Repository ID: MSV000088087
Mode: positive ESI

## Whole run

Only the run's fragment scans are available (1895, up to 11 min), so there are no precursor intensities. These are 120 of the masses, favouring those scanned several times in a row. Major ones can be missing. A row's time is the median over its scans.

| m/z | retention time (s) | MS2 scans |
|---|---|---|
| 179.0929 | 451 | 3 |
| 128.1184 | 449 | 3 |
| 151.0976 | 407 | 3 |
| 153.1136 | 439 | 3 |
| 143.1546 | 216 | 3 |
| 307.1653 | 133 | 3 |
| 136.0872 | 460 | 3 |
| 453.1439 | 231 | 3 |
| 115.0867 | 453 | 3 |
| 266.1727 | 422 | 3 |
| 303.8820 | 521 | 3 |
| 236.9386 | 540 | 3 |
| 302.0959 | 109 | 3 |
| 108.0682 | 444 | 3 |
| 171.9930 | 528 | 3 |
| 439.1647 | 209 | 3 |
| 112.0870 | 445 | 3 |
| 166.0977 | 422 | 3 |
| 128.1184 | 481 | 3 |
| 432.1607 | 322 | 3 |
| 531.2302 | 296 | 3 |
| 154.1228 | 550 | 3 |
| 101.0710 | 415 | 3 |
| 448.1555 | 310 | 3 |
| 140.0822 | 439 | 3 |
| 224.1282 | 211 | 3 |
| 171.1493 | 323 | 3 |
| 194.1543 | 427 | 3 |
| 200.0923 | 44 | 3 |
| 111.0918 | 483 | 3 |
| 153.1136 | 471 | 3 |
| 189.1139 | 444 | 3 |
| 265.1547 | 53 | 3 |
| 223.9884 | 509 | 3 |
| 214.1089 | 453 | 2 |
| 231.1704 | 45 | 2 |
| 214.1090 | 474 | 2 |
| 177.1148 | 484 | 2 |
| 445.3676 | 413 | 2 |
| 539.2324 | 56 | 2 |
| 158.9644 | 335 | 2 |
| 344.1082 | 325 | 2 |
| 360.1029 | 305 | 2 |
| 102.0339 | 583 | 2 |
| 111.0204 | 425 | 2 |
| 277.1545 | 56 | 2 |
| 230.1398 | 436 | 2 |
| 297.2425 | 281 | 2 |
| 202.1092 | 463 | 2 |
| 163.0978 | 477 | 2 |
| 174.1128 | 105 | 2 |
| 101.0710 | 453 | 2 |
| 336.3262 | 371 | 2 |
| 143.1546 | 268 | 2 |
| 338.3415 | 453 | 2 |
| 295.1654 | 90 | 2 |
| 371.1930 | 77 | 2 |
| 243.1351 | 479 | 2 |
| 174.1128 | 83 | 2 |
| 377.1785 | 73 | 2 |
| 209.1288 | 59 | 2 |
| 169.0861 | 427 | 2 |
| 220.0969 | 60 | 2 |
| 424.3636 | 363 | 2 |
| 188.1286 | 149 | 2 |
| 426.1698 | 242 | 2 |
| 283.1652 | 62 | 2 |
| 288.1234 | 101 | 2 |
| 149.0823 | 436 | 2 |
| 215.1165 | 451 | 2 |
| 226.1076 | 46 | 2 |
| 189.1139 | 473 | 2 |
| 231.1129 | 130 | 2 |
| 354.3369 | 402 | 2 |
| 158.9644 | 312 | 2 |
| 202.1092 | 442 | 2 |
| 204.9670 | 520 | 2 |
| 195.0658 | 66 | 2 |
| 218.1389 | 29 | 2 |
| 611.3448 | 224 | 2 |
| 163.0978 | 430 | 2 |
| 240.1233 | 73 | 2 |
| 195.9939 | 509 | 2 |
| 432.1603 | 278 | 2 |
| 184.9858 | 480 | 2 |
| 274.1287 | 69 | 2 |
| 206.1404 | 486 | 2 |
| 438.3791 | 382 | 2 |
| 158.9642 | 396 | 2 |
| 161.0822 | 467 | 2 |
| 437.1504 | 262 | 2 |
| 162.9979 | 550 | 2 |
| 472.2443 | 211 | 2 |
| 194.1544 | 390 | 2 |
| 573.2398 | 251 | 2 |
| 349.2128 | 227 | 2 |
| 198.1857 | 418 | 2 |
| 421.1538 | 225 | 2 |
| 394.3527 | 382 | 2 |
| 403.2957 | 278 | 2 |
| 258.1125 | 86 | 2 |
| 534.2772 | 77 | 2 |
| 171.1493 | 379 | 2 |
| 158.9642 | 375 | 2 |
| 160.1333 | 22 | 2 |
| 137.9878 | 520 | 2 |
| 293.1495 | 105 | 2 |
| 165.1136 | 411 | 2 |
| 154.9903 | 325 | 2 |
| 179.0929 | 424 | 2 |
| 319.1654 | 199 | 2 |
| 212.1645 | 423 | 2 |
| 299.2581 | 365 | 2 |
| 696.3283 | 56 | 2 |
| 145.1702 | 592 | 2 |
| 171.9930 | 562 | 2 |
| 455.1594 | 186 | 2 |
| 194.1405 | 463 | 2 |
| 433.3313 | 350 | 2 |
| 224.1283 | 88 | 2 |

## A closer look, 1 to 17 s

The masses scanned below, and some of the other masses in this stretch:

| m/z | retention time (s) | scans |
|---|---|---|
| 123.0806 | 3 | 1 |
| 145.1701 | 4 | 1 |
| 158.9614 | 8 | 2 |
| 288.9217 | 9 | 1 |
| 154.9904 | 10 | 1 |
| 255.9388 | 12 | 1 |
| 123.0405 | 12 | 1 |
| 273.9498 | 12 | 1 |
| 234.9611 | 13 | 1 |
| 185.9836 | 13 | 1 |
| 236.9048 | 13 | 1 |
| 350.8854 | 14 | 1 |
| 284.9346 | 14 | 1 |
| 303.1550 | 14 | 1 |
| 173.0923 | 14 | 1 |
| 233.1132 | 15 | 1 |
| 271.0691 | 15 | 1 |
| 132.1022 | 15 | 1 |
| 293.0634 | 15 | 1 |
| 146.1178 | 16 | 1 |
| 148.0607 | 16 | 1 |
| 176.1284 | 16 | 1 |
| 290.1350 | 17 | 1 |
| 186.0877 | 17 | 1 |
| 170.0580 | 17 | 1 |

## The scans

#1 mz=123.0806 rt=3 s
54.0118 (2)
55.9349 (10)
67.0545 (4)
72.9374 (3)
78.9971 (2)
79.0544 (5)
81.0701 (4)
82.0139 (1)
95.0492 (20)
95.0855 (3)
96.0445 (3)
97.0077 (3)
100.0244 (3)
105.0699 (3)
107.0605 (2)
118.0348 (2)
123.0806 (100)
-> Ion C8H11O+, likely [M+H]+ of C8H10O; structure open.
Possible structures for C8H10O [M+H]+ (probability): 4-Ethylphenol, CCc1ccc(O)cc1 (0.12) | 2-Ethylphenol, CCc1ccccc1O (0.07) | 3-Ethylphenol, CCc1cccc(O)c1 (0.06) | 2-Phenylethanol, OCCc1ccccc1 (0.03) | 1-Phenylethanol, CC(O)c1ccccc1 (0.03) | not listed (0.69)
Peak assignments: 123.0806: C8H11O+ (precursor) | 105.0699: C8H9+ (loss of H2O) | 95.0855: C7H11+ (loss of CO) | 95.0492: C6H7O+ (loss of C2H4) | 81.0701: C6H9+ (loss of C2H2O) | 79.0544: C6H7+ (loss of C2H4O) | 67.0545: C5H7+ (loss of C3H4O)

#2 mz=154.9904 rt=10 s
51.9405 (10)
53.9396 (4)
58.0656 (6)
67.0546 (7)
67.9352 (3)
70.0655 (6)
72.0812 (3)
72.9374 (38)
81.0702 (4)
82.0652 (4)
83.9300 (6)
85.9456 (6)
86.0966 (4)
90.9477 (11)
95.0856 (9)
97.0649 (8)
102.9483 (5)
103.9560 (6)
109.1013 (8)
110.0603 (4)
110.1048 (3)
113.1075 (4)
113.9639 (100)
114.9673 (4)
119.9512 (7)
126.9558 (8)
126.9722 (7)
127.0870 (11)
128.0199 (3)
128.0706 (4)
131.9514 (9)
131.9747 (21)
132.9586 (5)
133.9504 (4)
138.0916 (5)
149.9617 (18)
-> Likely inorganic or metal-containing ion.

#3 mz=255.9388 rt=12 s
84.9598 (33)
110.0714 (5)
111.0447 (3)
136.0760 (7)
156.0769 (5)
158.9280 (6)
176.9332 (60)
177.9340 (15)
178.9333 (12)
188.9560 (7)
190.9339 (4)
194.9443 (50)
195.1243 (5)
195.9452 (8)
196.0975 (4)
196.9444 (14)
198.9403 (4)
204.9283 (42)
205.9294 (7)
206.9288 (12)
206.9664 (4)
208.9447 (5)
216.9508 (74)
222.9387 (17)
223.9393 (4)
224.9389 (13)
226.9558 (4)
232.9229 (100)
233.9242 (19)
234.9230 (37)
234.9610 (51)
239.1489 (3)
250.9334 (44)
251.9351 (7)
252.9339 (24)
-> Likely inorganic or metal-containing ion.

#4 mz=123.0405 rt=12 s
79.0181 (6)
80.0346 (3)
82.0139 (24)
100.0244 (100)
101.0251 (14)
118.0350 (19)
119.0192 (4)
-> Likely magnesium adduct ion: MgC4H7N2O+.

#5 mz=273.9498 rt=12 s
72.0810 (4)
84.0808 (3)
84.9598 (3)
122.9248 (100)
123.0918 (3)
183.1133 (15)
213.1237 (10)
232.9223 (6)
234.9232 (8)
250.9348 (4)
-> Likely inorganic or metal-containing ion. A better scan would help confirm this.

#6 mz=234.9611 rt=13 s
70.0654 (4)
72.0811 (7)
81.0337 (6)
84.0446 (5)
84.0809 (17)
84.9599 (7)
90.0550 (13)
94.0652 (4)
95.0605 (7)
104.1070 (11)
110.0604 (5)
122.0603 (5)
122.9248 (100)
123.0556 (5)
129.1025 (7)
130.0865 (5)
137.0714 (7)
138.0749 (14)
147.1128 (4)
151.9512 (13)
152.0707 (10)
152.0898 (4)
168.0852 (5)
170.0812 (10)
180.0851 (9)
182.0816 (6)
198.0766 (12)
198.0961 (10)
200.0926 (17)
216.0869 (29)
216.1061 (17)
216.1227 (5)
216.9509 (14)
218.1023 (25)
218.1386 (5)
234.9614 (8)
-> Neutral losses: H2O to 216.9509.

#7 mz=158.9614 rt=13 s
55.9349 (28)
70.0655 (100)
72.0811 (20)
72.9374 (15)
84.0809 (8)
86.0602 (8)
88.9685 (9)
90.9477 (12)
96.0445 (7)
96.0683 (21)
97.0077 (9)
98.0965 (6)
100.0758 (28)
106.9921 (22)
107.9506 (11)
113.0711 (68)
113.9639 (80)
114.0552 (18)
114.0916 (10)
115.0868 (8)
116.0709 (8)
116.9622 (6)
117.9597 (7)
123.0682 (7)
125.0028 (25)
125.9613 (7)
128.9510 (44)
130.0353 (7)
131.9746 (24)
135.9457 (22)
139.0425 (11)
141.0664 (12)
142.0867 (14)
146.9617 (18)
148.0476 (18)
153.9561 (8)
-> Likely salt cluster ion.

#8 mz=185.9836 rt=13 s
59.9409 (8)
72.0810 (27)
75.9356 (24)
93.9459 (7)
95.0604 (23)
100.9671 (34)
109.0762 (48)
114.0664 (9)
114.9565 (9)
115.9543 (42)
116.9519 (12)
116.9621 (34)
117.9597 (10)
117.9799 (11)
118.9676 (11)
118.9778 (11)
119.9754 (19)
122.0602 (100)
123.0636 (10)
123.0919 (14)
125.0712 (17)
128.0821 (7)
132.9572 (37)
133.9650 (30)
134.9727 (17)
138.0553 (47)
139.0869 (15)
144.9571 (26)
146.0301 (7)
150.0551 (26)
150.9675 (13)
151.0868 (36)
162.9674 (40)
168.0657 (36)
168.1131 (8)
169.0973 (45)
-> Likely inorganic or metal-containing ion. A better scan would help confirm this.

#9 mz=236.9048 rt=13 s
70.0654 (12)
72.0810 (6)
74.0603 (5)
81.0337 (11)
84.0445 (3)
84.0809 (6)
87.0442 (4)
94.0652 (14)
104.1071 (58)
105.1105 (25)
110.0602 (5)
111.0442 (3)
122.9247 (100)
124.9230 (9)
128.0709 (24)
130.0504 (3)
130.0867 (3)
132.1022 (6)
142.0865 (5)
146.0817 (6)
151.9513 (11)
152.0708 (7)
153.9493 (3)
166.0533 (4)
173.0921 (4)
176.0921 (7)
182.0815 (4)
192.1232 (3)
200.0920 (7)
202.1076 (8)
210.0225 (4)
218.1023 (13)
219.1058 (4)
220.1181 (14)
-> Unassigned.

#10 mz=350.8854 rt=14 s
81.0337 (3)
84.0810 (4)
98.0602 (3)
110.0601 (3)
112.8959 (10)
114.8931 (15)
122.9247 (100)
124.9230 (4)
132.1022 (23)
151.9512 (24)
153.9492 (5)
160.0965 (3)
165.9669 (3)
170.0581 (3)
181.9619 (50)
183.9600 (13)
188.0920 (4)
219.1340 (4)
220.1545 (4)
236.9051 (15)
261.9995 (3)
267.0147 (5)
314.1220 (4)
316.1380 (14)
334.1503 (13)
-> Likely inorganic or metal-containing ion.

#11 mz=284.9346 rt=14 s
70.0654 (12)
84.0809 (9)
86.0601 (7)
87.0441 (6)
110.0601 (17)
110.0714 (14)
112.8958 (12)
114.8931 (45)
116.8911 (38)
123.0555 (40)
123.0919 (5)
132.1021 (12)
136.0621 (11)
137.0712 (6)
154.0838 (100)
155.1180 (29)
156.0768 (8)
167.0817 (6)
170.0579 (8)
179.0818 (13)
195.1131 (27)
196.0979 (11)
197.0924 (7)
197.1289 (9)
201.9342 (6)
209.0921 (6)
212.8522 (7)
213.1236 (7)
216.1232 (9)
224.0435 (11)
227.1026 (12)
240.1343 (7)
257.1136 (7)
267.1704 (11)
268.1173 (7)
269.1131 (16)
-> Likely inorganic or metal-containing ion. A better scan would help confirm this.

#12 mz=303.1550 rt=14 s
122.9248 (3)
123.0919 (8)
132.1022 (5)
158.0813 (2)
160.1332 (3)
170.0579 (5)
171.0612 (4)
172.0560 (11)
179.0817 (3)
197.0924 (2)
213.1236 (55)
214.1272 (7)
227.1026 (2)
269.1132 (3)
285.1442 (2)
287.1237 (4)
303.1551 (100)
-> [M+H]+ of C13H22N2O6; a weak lead is Mycosporine glutaminol, COC1=C(NC(CO)CCC(N)=O)CC(O)(CO)CC1=O or something close to it. This spectrum alone may not be enough to confirm it.
Possible structures for C13H22N2O6 [M+H]+ (probability): Mycosporine glutaminol, COC1=C(NC(CO)CCC(N)=O)CC(O)(CO)CC1=O (0.39) | Mycosporine-ornithine, COC1=C(NCCCC(N)C(=O)O)CC(O)(CO)CC1=O (0.04) | not listed (0.57)
Peak assignments: 303.1551: C13H23N2O6+ (precursor) | 287.1237: C12H19N2O6+ (loss of CH4) | 269.1132: C12H17N2O5+ | 227.1026: C10H15N2O4+ (loss of C3H8O2) | 213.1236: C10H17N2O3+ (loss of C3H6O3) | 171.0612: C3H11N2O6+ | 160.1332: C8H18NO2+ | 132.1022: C6H14NO2+ | 123.0919: C7H11N2+

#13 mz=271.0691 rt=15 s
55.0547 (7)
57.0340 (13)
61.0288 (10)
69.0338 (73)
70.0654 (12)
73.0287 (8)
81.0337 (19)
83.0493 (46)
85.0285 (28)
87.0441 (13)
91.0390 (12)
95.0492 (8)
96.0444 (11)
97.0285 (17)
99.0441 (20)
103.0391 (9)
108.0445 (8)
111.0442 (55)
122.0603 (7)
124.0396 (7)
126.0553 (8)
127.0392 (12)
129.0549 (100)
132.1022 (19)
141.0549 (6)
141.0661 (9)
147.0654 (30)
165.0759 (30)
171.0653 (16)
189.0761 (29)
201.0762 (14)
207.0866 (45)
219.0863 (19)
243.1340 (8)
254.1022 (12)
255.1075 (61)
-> Ion C9H16KN2O5+, likely [M+K]+ of C9H16N2O5; structure open. Another ion of the same compound would help confirm this.
Peak assignments: 201.0762: C9H13O5+ (loss of H3KN2) | 189.0761: C8H13O5+ (loss of CH3KN2) | 171.0653: C8H11O4+ | 165.0759: C6H13O5+ | 147.0654: C6H11O4+ | 141.0661: C6H9N2O2+ | 141.0549: C7H9O3+ | 132.1022: C6H14NO2+ | 129.0549: C6H9O3+ | 127.0392: C6H7O3+ | 126.0553: C6H8NO2+ | 124.0396: C6H6NO2+ | 122.0603: C7H8NO+ | 111.0442: C6H7O2+ | 108.0445: C6H6NO+ | 103.0391: C4H7O3+ | 99.0441: C5H7O2+ | 97.0285: C5H5O2+ | 96.0444: C5H6NO+ | 95.0492: C6H7O+ | 91.0390: C3H7O3+ | 87.0441: C4H7O2+ | 85.0285: C4H5O2+ | 83.0493: C5H7O+ | 81.0337: C5H5O+ | 73.0287: C3H5O2+ | 70.0654: C4H8N+ | 69.0338: C4H5O+ | 61.0288: C2H5O2+ | 57.0340: C3H5O+ | 55.0547: C4H7+

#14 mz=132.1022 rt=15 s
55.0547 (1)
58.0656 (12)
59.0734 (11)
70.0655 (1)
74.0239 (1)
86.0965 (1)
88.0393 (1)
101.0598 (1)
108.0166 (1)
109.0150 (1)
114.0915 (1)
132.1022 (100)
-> Ion C6H14NO2+, likely [M+H]+ of C6H13NO2; structure open.
Possible structures (probability): Leucine, CC(C)CC(N)C(=O)O as [M+H]+ (0.06) | Alanine betaine, CC(C(=O)[O-])[N+](C)(C)C as [M+H]+ (0.04) | 2-hydroxy-4,4-dimethylmorpholin-4-ium, C[N+]1(C)CCOC(O)C1 as [M]+ (0.03) | not listed (0.87)
Peak assignments: 132.1022: C6H14NO2+ (precursor) | 114.0915: C6H12NO+ (loss of H2O) | 101.0598: C5H9O2+ (loss of CH5N) | 88.0393: C3H6NO2+ (loss of C3H8) | 86.0965: C5H12N+ (loss of CH2O2) | 74.0239: C2H4NO2+ (loss of C4H10) | 70.0655: C4H8N+ (loss of C2H6O2) | 58.0656: C3H8N+ (loss of C3H6O2) | 55.0547: C4H7+ (loss of C2H7NO2)

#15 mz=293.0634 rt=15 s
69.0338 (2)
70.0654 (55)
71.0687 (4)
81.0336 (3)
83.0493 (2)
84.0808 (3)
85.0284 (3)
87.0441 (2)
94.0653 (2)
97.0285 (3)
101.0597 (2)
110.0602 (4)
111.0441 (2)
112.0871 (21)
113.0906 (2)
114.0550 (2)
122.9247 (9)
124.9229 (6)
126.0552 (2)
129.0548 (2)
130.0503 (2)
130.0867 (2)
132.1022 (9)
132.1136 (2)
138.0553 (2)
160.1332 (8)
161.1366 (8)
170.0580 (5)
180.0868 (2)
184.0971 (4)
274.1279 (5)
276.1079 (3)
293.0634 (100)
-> By mass alone: 132.1022 C6H14NO2+, 112.0871 C5H10N3+, 110.0602 C6H8NO+, 84.0808 C5H10N+, 81.0336 C5H5O+, 70.0654 C4H8N+. Possible markers: 70.0654 (proline immonium).

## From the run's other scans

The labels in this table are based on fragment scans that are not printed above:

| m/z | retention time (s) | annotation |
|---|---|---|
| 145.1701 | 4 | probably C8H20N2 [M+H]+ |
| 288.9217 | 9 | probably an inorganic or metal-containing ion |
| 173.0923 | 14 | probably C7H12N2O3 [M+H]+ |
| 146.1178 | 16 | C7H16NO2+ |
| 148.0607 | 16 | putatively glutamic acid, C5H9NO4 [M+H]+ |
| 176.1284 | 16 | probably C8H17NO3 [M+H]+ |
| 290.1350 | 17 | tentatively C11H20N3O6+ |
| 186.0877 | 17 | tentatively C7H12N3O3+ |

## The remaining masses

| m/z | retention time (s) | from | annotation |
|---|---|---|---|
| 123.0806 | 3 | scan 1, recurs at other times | probably C8H10O [M+H]+ (perhaps background, or a peak's tail) |
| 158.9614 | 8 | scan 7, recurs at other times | probably a salt cluster ion (perhaps background, or a peak's tail) |
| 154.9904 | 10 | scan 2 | probably an inorganic or metal-containing ion |
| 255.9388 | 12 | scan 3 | probably an inorganic or metal-containing ion |
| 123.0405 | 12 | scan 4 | probably a magnesium adduct ion |
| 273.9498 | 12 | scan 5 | probably an inorganic or metal-containing ion |
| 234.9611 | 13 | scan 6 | unassigned |
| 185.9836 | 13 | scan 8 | probably an inorganic or metal-containing ion |
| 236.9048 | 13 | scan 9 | unassigned |
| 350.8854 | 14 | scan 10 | probably an inorganic or metal-containing ion |
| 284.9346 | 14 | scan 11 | probably an inorganic or metal-containing ion |
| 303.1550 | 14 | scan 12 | tentatively Mycosporine glutaminol or an isomer, C13H22N2O6 [M+H]+ |
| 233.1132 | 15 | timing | probably [M+H]+ of the molecule that gives 271.0691 (C9H16N2O5) |
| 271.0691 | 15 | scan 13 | probably C9H16N2O5 [M+K]+ |
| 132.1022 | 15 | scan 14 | probably C6H13NO2 [M+H]+ |
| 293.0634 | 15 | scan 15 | unassigned |
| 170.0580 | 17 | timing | probably [M+K]+ of the molecule that gives 132.1022 (C6H13NO2) |

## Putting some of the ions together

- At 15 s, 2 masses probably come from one molecule, C9H16N2O5: 271.0691 [M+K]+ and 233.1132 [M+H]+.
- At 15 s, 2 masses probably come from one molecule, C6H13NO2: 132.1022 [M+H]+ and 170.0580 [M+K]+.